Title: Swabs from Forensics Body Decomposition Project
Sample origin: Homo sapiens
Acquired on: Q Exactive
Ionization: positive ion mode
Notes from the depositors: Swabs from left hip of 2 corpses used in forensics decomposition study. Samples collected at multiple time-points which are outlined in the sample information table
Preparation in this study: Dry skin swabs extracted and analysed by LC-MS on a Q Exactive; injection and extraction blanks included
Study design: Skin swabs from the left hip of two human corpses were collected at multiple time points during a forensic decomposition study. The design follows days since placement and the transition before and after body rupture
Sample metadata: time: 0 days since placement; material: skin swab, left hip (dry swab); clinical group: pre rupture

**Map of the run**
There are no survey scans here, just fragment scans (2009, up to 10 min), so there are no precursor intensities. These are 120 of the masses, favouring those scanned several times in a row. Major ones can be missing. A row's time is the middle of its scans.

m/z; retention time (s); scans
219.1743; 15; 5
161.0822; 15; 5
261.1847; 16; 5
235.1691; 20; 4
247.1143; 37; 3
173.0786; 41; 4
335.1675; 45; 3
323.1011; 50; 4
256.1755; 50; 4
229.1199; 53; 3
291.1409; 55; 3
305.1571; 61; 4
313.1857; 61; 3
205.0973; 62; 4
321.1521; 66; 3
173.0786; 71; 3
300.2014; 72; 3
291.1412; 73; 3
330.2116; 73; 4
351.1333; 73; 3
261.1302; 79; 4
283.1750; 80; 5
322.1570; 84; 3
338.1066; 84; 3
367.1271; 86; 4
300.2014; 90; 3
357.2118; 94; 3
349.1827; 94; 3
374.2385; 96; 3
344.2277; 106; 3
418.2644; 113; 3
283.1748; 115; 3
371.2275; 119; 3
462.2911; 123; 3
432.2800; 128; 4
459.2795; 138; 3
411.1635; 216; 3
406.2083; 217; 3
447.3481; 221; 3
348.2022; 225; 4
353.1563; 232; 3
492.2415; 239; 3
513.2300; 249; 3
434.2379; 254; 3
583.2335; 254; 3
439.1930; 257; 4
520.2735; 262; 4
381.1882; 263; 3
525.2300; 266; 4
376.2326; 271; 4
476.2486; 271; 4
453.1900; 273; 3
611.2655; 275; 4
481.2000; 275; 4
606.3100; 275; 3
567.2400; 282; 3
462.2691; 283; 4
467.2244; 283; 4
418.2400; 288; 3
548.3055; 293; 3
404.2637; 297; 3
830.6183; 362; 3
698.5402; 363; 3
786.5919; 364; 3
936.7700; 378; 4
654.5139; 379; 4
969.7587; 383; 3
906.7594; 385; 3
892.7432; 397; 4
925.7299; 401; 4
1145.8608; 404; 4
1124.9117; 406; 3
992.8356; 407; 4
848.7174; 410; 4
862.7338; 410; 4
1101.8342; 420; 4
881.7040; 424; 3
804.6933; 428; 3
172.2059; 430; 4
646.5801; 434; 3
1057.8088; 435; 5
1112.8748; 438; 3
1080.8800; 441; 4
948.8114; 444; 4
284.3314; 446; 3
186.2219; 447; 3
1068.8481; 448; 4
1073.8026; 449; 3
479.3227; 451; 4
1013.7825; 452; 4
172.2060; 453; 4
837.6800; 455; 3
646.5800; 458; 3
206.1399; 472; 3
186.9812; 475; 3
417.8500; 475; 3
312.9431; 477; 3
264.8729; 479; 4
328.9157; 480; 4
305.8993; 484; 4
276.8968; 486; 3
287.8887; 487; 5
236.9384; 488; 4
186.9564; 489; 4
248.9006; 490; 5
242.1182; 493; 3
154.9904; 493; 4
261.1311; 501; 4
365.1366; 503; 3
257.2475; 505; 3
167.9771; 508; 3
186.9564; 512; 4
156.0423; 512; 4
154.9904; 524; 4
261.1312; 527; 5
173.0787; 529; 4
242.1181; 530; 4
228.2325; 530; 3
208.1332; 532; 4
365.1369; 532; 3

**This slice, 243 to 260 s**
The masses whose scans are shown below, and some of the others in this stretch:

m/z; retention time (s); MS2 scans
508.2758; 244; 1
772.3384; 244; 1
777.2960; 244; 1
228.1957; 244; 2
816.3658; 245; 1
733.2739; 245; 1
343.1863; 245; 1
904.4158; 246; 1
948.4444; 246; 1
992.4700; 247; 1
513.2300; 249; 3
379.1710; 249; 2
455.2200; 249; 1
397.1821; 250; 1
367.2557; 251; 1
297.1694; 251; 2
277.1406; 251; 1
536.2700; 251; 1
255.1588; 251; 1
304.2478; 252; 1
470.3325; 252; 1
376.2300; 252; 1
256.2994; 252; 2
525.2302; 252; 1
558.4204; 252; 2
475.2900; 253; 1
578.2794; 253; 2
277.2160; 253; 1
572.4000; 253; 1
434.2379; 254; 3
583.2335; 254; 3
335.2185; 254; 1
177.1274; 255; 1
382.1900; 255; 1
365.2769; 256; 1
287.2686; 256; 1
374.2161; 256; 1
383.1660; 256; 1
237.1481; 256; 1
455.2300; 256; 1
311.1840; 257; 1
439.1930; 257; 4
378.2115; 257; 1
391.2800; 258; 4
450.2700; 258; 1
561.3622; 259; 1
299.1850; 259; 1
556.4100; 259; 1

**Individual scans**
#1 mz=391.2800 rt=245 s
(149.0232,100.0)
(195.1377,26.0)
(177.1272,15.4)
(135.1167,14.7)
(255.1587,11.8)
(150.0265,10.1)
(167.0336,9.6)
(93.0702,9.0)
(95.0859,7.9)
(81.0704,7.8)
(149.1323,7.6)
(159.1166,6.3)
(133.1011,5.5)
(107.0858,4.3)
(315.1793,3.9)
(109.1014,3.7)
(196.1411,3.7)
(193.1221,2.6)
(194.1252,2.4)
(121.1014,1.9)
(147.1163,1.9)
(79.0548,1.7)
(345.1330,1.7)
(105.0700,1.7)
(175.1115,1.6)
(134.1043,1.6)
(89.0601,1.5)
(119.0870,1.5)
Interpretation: Small ions: 159.1166 C12H15+, 149.1323 C11H17+, 135.1167 C10H15+, 95.0859 C7H11+, 93.0702 C7H9+, 81.0704 C6H9+. No confident formula. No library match.

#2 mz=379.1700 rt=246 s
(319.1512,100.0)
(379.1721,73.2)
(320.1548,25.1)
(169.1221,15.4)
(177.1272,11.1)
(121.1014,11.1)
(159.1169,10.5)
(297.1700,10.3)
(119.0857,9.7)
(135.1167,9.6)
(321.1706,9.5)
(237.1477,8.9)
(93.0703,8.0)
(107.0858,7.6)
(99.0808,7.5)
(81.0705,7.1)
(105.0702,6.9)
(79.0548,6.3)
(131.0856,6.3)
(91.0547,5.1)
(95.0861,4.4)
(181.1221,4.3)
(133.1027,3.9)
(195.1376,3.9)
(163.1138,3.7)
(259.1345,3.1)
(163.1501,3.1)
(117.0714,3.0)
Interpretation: Likely formula C18H28O7 ([M+Na]+, ion C18H28NaO7+). Estimated probability 0.96.
Annotated peaks: 79.0548 = C6H7+; 81.0705 = C6H9+; 91.0547 = C7H7+; 93.0703 = C7H9+; 95.0861 = C7H11+; 99.0808 = C6H11O+; 105.0702 = C8H9+; 107.0858 = C8H11+; 119.0857 = C9H11+; 121.1014 = C9H13+; 131.0856 = C10H11+; 135.1167 = C10H15+; 159.1169 = C12H15+; 169.1221 = C10H17O2+; 177.1272 = C12H17O+; 181.1221 = C11H17O2+ loss of C7H11NaO5; 237.1477 = C12H22NaO3+ loss of C6H6O4; 297.1700 = C16H25O5+ loss of C2H3NaO2; 319.1512 = C16H24NaO5+ loss of C2H4O2; 321.1706 = C18H25O5+; 379.1721 = C18H28NaO7+ precursor

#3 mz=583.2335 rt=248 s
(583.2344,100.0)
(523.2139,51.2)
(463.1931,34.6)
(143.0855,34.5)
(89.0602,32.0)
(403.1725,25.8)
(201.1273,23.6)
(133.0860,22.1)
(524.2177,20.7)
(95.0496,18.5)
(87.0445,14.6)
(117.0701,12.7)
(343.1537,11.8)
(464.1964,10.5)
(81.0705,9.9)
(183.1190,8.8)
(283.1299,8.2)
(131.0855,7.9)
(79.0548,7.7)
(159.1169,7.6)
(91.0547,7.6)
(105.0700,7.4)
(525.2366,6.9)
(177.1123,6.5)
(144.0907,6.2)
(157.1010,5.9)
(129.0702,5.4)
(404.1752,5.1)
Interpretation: Likely formula C26H40O13 ([M+Na]+, ion C26H40NaO13+). Another ion of the same compound would help confirm this. Estimated probability 0.79.
Annotated peaks: 79.0548 = C6H7+; 81.0705 = C6H9+; 87.0445 = C4H7O2+; 89.0602 = C4H9O2+; 91.0547 = C7H7+; 95.0496 = C6H7O+; 105.0700 = C8H9+; 117.0701 = C9H9+; 129.0702 = C10H9+; 131.0855 = C10H11+; 143.0855 = C11H11+; 157.1010 = C12H13+; 159.1169 = C12H15+; 201.1273 = C14H17O+; 283.1299 = C16H20NaO3+; 343.1537 = C18H24NaO5+; 403.1725 = C20H28NaO7+ loss of C6H12O6; 463.1931 = C22H32NaO9+ loss of C4H8O4; 523.2139 = C24H36NaO11+ loss of C2H4O2; 525.2366 = C26H37O11+; 583.2344 = C26H40NaO13+ precursor

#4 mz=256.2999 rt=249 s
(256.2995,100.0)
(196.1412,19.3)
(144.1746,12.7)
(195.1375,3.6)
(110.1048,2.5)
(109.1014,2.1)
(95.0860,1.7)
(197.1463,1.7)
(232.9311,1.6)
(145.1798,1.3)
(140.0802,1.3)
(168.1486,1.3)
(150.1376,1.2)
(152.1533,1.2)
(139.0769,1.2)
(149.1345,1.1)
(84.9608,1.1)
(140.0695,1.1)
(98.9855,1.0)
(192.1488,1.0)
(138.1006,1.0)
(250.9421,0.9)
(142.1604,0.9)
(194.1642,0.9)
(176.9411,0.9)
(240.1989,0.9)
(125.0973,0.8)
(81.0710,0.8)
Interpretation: Ion formula probably C17H38N+.

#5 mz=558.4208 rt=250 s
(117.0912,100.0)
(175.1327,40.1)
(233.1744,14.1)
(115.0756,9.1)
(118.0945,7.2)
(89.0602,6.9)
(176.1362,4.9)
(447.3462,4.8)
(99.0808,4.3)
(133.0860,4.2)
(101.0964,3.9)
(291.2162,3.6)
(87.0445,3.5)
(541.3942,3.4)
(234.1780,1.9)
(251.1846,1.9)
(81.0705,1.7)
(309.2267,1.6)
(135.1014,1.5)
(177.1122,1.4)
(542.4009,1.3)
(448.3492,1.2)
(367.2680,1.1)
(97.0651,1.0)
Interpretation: [M+NH4]+ of C27H56O10; best candidate, uncertain: PPG (9), CC(O)COC(C)COC(C)COC(C)COC(C)COC(C)COC(C)COC(C)COC(C)CO. Estimated probability 0.66. Likely class: Organooxygen compounds.
Annotated peaks: 89.0602 = C4H9O2+; 99.0808 = C6H11O+; 115.0756 = C6H11O2+; 117.0912 = C6H13O2+; 175.1327 = C9H19O3+; 233.1744 = C12H25O4+
Chance of each structure for C27H56O10 [M+NH4]+: PPG (9), CC(O)COC(C)COC(C)COC(C)COC(C)COC(C)COC(C)COC(C)COC(C)CO: 0.66; other: 0.34

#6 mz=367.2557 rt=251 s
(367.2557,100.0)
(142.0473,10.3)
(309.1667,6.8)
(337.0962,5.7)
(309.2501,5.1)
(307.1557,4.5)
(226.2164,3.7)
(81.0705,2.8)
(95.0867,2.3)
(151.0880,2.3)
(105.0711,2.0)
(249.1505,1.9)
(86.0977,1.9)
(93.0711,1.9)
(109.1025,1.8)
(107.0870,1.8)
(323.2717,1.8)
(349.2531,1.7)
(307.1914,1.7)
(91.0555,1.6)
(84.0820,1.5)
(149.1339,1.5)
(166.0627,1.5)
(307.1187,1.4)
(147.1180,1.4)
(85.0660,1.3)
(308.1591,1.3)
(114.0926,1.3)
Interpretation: Small ions: 81.0705 C6H9+. No confident formula. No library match.

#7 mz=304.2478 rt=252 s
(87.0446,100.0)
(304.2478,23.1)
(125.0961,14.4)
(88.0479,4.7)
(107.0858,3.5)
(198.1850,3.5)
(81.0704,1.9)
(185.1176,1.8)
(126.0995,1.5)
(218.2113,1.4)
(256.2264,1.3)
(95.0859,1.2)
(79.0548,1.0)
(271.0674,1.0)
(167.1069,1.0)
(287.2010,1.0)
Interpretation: Ion formula probably C16H34NO4+. Estimated probability 0.83.
Annotated peaks: 87.0446 = C4H7O2+; 125.0961 = C8H13O+; 304.2478 = C16H34NO4+ precursor

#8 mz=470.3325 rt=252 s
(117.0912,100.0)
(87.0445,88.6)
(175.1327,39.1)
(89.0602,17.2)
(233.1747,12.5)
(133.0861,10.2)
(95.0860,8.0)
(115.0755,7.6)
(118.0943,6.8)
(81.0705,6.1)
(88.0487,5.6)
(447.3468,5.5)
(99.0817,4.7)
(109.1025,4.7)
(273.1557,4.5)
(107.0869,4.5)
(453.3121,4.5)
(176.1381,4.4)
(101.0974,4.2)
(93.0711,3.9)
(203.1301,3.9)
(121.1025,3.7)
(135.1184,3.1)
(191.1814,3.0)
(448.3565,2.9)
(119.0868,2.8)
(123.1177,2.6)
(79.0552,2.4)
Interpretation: Likely formula C22H44O9 ([M+NH4]+, ion C22H48NO9+). Estimated probability 0.93. Likely class: Organooxygen compounds.
Annotated peaks: 81.0705 = C6H9+; 87.0445 = C4H7O2+; 89.0602 = C4H9O2+; 95.0860 = C7H11+; 115.0755 = C6H11O2+; 117.0912 = C6H13O2+; 175.1327 = C9H19O3+; 233.1747 = C12H25O4+

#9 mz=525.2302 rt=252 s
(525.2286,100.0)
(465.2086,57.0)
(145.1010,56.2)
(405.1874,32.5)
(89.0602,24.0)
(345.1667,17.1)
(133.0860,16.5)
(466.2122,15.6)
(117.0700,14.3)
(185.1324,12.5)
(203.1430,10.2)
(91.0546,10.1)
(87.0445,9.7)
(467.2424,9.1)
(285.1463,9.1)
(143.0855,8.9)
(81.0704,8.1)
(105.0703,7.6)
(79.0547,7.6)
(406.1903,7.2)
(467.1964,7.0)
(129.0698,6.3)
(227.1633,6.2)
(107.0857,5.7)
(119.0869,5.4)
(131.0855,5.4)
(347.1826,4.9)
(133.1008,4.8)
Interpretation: Appears at about the same time as scan 3, and together they fit one molecule, C26H40O13, as [M+Na]+ there and [M+H-2H2O]+ here. From this scan alone: Likely formula C24H38O11 ([M+Na]+, ion C24H38NaO11+). Estimated probability 0.76.
Annotated peaks: 79.0547 = C6H7+; 81.0704 = C6H9+; 87.0445 = C4H7O2+; 89.0602 = C4H9O2+; 91.0546 = C7H7+; 105.0703 = C8H9+; 107.0857 = C8H11+; 117.0700 = C9H9+; 129.0698 = C10H9+; 131.0855 = C10H11+; 143.0855 = C11H11+; 145.1010 = C11H13+; 185.1324 = C14H17+; 203.1430 = C14H19O+; 227.1633 = C11H24NaO3+; 285.1463 = C16H22NaO3+; 345.1667 = C18H26NaO5+ loss of C6H12O6; 347.1826 = C18H28NaO5+ loss of C6H10O6; 405.1874 = C20H30NaO7+ loss of C4H8O4; 465.2086 = C22H34NaO9+ loss of C2H4O2; 525.2286 = C24H38NaO11+ precursor

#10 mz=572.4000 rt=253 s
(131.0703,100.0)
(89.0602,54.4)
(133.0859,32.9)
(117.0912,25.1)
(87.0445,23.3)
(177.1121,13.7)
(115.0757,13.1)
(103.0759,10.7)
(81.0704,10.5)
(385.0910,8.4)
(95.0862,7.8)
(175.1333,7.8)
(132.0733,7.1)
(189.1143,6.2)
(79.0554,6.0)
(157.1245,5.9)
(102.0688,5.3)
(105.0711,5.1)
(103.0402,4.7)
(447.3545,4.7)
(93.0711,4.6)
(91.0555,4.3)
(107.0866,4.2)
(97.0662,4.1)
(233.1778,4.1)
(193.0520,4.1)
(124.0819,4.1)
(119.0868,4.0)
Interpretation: Likely formula C27H54O11 ([M+NH4]+, ion C27H58NO11+). Estimated probability 0.91. Likely class: Organooxygen compounds.
Annotated peaks: 81.0704 = C6H9+; 87.0445 = C4H7O2+; 89.0602 = C4H9O2+; 95.0862 = C7H11+; 103.0402 = C4H7O3+; 103.0759 = C5H11O2+; 107.0866 = C8H11+; 115.0757 = C6H11O2+; 117.0912 = C6H13O2+; 131.0703 = C6H11O3+; 175.1333 = C9H19O3+

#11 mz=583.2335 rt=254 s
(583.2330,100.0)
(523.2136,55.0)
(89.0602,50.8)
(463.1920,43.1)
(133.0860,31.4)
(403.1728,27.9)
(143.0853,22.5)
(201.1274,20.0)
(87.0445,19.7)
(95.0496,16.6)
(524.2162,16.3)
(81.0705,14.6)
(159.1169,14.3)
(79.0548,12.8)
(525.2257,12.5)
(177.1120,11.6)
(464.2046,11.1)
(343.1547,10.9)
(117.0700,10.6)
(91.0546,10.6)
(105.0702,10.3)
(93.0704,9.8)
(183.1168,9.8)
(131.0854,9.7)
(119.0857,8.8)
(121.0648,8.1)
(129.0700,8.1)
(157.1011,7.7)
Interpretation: Mass differences fit C2H4O2 to 523.2136, C6H12O6 to 403.1728. Small ions: 159.1169 C12H15+, 157.1011 C12H13+, 143.0853 C11H11+, 131.0854 C10H11+, 129.0700 C10H9+, 119.0857 C9H11+, 117.0700 C9H9+, 105.0702 C8H9+, 95.0496 C6H7O+, 93.0704 C7H9+, 91.0546 C7H7+, 89.0602 C4H9O2+, 87.0445 C4H7O2+, 81.0705 C6H9+, 79.0548 C6H7+. Commonly read as 91.0546 (benzyl or tropylium), 89.0602 (polyethylene glycol unit), though other structures fit. No confident formula. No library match.

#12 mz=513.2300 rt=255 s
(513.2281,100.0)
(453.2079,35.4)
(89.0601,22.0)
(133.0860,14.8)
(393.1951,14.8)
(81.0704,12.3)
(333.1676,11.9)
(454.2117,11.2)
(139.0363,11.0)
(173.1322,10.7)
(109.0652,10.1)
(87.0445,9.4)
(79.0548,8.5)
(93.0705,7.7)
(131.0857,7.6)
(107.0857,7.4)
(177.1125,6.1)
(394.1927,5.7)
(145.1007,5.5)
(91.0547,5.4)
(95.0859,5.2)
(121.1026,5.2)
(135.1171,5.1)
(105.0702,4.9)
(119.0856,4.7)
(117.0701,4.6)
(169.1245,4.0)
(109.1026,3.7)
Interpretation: Mass differences fit C6H12O6 to 333.1676. Small ions: 173.1322 C13H17+, 145.1007 C11H13+, 135.1171 C10H15+, 131.0857 C10H11+, 119.0856 C9H11+, 117.0701 C9H9+, 109.0652 C7H9O+, 107.0857 C8H11+, 105.0702 C8H9+, 95.0859 C7H11+, 93.0705 C7H9+, 91.0547 C7H7+, 89.0601 C4H9O2+, 87.0445 C4H7O2+, 81.0704 C6H9+, 79.0548 C6H7+. Commonly read as 91.0547 (benzyl or tropylium), 89.0601 (polyethylene glycol unit), though other structures fit. No confident formula. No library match.

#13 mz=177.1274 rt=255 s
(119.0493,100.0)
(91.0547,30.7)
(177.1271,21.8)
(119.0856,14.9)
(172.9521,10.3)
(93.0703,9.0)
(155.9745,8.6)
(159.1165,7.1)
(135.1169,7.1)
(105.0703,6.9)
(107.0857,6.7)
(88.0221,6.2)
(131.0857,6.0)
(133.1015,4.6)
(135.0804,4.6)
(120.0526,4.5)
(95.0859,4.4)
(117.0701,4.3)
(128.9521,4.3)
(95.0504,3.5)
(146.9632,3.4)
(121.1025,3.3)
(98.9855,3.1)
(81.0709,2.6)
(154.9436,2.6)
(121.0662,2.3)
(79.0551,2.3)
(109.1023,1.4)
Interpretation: Ion formula C12H17O+; adduct and structure open. Estimated probability 1.00.
Annotated peaks: 91.0547 = C7H7+ loss of C5H10O; 93.0703 = C7H9+ loss of C5H8O; 95.0859 = C7H11+ loss of C5H6O; 105.0703 = C8H9+ loss of C4H8O; 107.0857 = C8H11+ loss of C4H6O; 117.0701 = C9H9+ loss of C3H8O; 119.0493 = C8H7O+ loss of C4H10; 119.0856 = C9H11+ loss of C3H6O; 131.0857 = C10H11+ loss of C2H6O; 135.0804 = C9H11O+ loss of C3H6; 135.1169 = C10H15+ loss of C2H2O; 159.1165 = C12H15+ loss of H2O; 177.1271 = C12H17O+ precursor

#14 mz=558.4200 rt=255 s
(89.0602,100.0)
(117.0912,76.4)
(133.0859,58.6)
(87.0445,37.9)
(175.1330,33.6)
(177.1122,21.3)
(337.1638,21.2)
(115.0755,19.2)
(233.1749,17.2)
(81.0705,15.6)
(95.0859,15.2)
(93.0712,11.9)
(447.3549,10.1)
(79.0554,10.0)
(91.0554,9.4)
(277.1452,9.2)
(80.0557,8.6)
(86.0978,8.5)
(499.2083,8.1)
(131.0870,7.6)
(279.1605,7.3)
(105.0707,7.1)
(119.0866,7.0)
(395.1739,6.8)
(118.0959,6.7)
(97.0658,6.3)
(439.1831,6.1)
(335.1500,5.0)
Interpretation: Likely formula C27H56O10 ([M+NH4]+, ion C27H60NO10+). Estimated probability 0.94. Likely class: Organooxygen compounds.
Annotated peaks: 81.0705 = C6H9+; 87.0445 = C4H7O2+; 89.0602 = C4H9O2+; 91.0554 = C7H7+; 95.0859 = C7H11+; 97.0658 = C6H9O+; 105.0707 = C8H9+; 115.0755 = C6H11O2+; 117.0912 = C6H13O2+; 119.0866 = C9H11+; 175.1330 = C9H19O3+; 233.1749 = C12H25O4+; 277.1452 = C16H21O4+; 279.1605 = C16H23O4+

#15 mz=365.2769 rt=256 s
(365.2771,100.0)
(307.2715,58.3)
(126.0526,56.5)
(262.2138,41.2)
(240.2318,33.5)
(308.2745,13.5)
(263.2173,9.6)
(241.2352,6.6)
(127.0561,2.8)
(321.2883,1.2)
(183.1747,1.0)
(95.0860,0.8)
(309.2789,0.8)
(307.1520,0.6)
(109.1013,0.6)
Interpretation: [M+Na]+ of C19H38N2O3: Lauramidopropyl betaine, CCCCCCCCCCCC(=O)NCCC[N+](C)(C)CC(=O)[O-], or an isomer much like it. Estimated probability 0.93. Likely class: Carboxylic acids and derivatives.
Annotated peaks: 126.0526 = C4H9NNaO2+; 240.2318 = C15H30NO+ loss of C4H8NNaO2; 262.2138 = C15H29NNaO+ loss of C4H9NO2; 307.2715 = C17H36N2NaO+ loss of C2H2O2; 365.2771 = C19H38N2NaO3+ precursor

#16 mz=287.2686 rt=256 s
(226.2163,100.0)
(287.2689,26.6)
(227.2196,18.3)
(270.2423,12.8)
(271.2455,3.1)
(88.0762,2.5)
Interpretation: Likely formula C16H34N2O2 ([M+H]+, ion C16H35N2O2+). Estimated probability 0.99.
Annotated peaks: 226.2163 = C14H28NO+ loss of C2H7NO; 270.2423 = C16H32NO2+ loss of NH3; 287.2689 = C16H35N2O2+ precursor
Chance of each structure for C16H34N2O2 [M+H]+: N-[2-(2-hydroxyethylamino)ethyl]dodecanamide, CCCCCCCCCCCC(=O)NCCNCCO: 0.47; N-(2-aminoethyl)-N-(2-hydroxyethyl)dodecanamide, CCCCCCCCCCCC(=O)N(CCN)CCO: 0.05; other: 0.48

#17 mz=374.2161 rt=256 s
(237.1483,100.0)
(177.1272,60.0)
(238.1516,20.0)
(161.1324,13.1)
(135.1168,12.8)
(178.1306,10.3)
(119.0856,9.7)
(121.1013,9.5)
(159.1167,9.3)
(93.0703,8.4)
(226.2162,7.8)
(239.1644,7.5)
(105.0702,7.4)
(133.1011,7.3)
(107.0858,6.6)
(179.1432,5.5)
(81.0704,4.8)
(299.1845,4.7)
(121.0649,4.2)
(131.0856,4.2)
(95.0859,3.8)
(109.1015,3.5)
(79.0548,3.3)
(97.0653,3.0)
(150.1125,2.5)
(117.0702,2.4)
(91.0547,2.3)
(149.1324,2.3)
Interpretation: Likely formula C18H28O7 ([M+NH4]+, ion C18H32NO7+). Estimated probability 0.96.
Annotated peaks: 81.0704 = C6H9+; 93.0703 = C7H9+; 105.0702 = C8H9+; 107.0858 = C8H11+; 119.0856 = C9H11+; 121.0649 = C8H9O+; 121.1013 = C9H13+; 131.0856 = C10H11+; 135.1168 = C10H15+; 159.1167 = C12H15+; 161.1324 = C12H17+; 177.1272 = C12H17O+ loss of C6H15NO6; 179.1432 = C12H19O+ loss of C6H13NO6; 226.2162 = C14H28NO+ loss of C4H4O6; 237.1483 = C14H21O3+ loss of C4H11NO4; 239.1644 = C14H23O3+ loss of C4H9NO4; 299.1845 = C16H27O5+ loss of C2H5NO2

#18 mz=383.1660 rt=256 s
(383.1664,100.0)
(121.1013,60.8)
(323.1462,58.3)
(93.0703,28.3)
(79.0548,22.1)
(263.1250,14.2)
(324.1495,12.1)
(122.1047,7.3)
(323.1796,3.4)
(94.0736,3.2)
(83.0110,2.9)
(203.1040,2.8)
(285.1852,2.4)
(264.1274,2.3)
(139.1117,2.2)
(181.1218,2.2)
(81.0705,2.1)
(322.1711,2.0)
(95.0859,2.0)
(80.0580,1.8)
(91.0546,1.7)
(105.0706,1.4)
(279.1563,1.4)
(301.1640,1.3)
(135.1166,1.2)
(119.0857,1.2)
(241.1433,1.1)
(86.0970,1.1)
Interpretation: Likely formula C17H28O8 ([M+Na]+, ion C17H28NaO8+). Estimated probability 0.95. Likely class: Carboxylic acids and derivatives.
Annotated peaks: 79.0548 = C6H7+; 83.0110 = C2H4NaO2+; 93.0703 = C7H9+; 121.1013 = C9H13+; 203.1040 = C11H16NaO2+ loss of C6H12O6; 263.1250 = C13H20NaO4+ loss of C4H8O4; 323.1462 = C15H24NaO6+ loss of C2H4O2; 383.1664 = C17H28NaO8+ precursor
Chance of each structure for C17H28O8 [M+Na]+: 4,6,8-triacetyloxynonan-2-yl acetate, CC(=O)OC(C)CC(CC(CC(C)OC(C)=O)OC(C)=O)OC(C)=O: 0.06; [(2R,3R,4R,5S)-3,4,5-triacetyloxynonan-2-yl] acetate, CCCCC(OC(C)=O)C(OC(C)=O)C(OC(C)=O)C(C)OC(C)=O: 0.04; other: 0.90

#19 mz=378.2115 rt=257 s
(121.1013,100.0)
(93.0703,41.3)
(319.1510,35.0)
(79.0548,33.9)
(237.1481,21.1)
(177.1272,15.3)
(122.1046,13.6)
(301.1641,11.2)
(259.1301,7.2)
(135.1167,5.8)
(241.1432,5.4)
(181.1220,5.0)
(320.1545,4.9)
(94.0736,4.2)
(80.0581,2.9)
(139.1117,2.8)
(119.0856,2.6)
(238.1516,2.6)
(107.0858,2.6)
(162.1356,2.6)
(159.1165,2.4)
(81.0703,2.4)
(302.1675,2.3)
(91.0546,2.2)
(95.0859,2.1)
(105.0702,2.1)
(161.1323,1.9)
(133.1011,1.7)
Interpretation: Comes out with scan 18, and the two masses fit one molecule, C17H28O8, as [M+Na]+ there and [M+NH4]+ here. That would make the ion C17H32NO8+.
Annotated peaks: 79.0548 = C6H7+; 93.0703 = C7H9+; 121.1013 = C9H13+; 135.1167 = C10H15+; 177.1272 = C12H17O+; 181.1220 = C11H17O2+ loss of C6H15NO6; 237.1481 = C14H21O3+; 241.1432 = C13H21O4+ loss of C4H11NO4; 301.1641 = C15H25O6+ loss of C2H7NO2
Chance of each structure for C17H28O8 [M+NH4]+: 4,6,8-triacetyloxynonan-2-yl acetate, CC(=O)OC(C)CC(CC(CC(C)OC(C)=O)OC(C)=O)OC(C)=O: 0.21; [5-acetyloxy-3,3-bis(2-acetyloxyethyl)pentyl] acetate, CC(=O)OCCC(CCOC(C)=O)(CCOC(C)=O)CCOC(C)=O: 0.14; [(2R,3R,4R,5S)-3,4,5-triacetyloxynonan-2-yl] acetate, CCCCC(OC(C)=O)C(OC(C)=O)C(OC(C)=O)C(C)OC(C)=O: 0.06; other: 0.59

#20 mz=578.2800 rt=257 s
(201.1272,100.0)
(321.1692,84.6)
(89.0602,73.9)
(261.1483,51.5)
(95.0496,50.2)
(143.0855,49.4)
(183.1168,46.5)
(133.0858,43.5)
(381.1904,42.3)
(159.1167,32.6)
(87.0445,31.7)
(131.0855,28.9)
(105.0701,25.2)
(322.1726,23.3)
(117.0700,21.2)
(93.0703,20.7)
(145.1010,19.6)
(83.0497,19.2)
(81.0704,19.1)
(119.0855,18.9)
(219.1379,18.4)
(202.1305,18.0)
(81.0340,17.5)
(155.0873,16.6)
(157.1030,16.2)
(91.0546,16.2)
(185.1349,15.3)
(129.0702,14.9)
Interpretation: Elutes with scan 3, and together they fit one molecule, C26H40O13, as [M+Na]+ there and [M+NH4]+ here. So this ion is probably C26H44NO13+.
Annotated peaks: 81.0340 = C5H5O+; 81.0704 = C6H9+; 83.0497 = C5H7O+; 87.0445 = C4H7O2+; 89.0602 = C4H9O2+; 91.0546 = C7H7+; 93.0703 = C7H9+; 95.0496 = C6H7O+; 105.0701 = C8H9+; 117.0700 = C9H9+; 119.0855 = C9H11+; 129.0702 = C10H9+; 131.0855 = C10H11+; 143.0855 = C11H11+; 145.1010 = C11H13+; 159.1167 = C12H15+; 183.1168 = C14H15+; 201.1272 = C14H17O+; 219.1379 = C14H19O2+; 261.1483 = C16H21O3+; 321.1692 = C18H25O5+; 381.1904 = C20H29O7+ loss of C6H15NO6

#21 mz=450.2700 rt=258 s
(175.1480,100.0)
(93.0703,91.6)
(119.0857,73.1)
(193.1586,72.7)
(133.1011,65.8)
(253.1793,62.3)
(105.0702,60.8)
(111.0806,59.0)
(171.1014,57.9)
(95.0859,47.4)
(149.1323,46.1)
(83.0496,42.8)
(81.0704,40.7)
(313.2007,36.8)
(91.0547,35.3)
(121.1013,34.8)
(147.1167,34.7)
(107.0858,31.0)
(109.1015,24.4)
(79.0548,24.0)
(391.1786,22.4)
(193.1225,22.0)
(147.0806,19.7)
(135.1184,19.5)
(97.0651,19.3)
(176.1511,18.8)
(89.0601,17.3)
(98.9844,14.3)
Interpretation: Likely formula C21H36O9 ([M+NH4]+, ion C21H40NO9+). Estimated probability 0.99.
Annotated peaks: 79.0548 = C6H7+; 81.0704 = C6H9+; 83.0496 = C5H7O+; 89.0601 = C4H9O2+; 91.0547 = C7H7+; 93.0703 = C7H9+; 95.0859 = C7H11+; 97.0651 = C6H9O+; 105.0702 = C8H9+; 107.0858 = C8H11+; 109.1015 = C8H13+; 111.0806 = C7H11O+; 119.0857 = C9H11+; 121.1013 = C9H13+; 147.0806 = C10H11O+; 147.1167 = C11H15+; 149.1323 = C11H17+; 171.1014 = C9H15O3+; 175.1480 = C13H19+; 193.1225 = C12H17O2+; 193.1586 = C13H21O+; 253.1793 = C15H25O3+ loss of C6H15NO6; 313.2007 = C17H29O5+ loss of C4H11NO4

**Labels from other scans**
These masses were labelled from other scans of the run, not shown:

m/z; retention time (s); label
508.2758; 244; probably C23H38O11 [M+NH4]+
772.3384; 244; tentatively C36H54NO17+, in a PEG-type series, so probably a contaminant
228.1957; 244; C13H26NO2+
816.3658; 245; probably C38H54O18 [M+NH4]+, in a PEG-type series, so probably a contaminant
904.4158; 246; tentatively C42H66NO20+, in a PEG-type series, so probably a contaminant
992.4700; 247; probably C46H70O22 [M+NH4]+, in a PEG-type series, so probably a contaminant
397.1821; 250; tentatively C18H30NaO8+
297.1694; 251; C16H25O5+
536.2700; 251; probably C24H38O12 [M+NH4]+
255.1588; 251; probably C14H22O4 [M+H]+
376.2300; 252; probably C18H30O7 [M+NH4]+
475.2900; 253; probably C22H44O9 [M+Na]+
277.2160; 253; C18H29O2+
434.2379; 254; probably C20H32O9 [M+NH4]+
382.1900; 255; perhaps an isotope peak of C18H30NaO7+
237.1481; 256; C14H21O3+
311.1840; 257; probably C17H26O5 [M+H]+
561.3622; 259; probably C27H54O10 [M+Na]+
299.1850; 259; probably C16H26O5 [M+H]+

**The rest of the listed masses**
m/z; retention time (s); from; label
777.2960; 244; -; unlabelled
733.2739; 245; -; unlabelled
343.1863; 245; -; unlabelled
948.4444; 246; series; likely a PEG-type polymer or detergent, in a series 44.026 Da apart in neutral mass
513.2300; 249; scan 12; unlabelled
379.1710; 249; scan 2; probably C18H28O7 [M+Na]+
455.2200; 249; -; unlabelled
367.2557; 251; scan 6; unlabelled
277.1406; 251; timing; probably [M+Na]+ of the molecule that gives 255.1588 (C14H22O4)
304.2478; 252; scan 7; tentatively C16H34NO4+
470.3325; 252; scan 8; probably C22H44O9 [M+NH4]+
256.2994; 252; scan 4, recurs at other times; tentatively C17H38N+ (perhaps background, or a peak's tail)
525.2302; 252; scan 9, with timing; probably C24H38O11 [M+Na]+, though it may just be [M+H-2H2O]+ of the molecule that gives 583.2335 (C26H40O13)
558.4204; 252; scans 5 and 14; tentatively PPG (9), C27H56O10 [M+NH4]+, usually a lab contaminant
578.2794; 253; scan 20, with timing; probably [M+NH4]+ of the molecule that gives 583.2335 (C26H40O13)
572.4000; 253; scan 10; probably C27H54O11 [M+NH4]+
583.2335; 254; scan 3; probably C26H40O13 [M+Na]+
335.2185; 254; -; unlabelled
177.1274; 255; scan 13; C12H17O+
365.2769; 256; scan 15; Lauramidopropyl betaine or an isomer, C19H38N2O3 [M+Na]+, usually a lab contaminant
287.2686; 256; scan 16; probably C16H34N2O2 [M+H]+
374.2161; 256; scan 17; probably C18H28O7 [M+NH4]+
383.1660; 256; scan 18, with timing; probably [M+Na]+ of the molecule that gives 378.2115 (C17H28O8)
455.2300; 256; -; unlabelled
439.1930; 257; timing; probably [M+Na]+ of the molecule that gives 434.2379 (C20H32O9)
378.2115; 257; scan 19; probably C17H28O8 [M+NH4]+
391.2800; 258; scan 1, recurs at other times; unlabelled (perhaps background, or a peak's tail)
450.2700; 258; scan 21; probably C21H36O9 [M+NH4]+
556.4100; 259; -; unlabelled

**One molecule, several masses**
- At 251 s, 2 masses probably come from one molecule, C14H22O4: 255.1588 [M+H]+ and 277.1406 [M+Na]+.
- At 254 s, 2 masses probably come from one molecule, C20H32O9: 434.2379 [M+NH4]+ and 439.1930 [M+Na]+.
- At 254 s, 2 masses probably come from one molecule, C26H40O13: 583.2335 [M+Na]+ and 578.2794 [M+NH4]+.
- At 257 s, 2 masses probably come from one molecule, C17H28O8: 378.2115 [M+NH4]+ and 383.1660 [M+Na]+.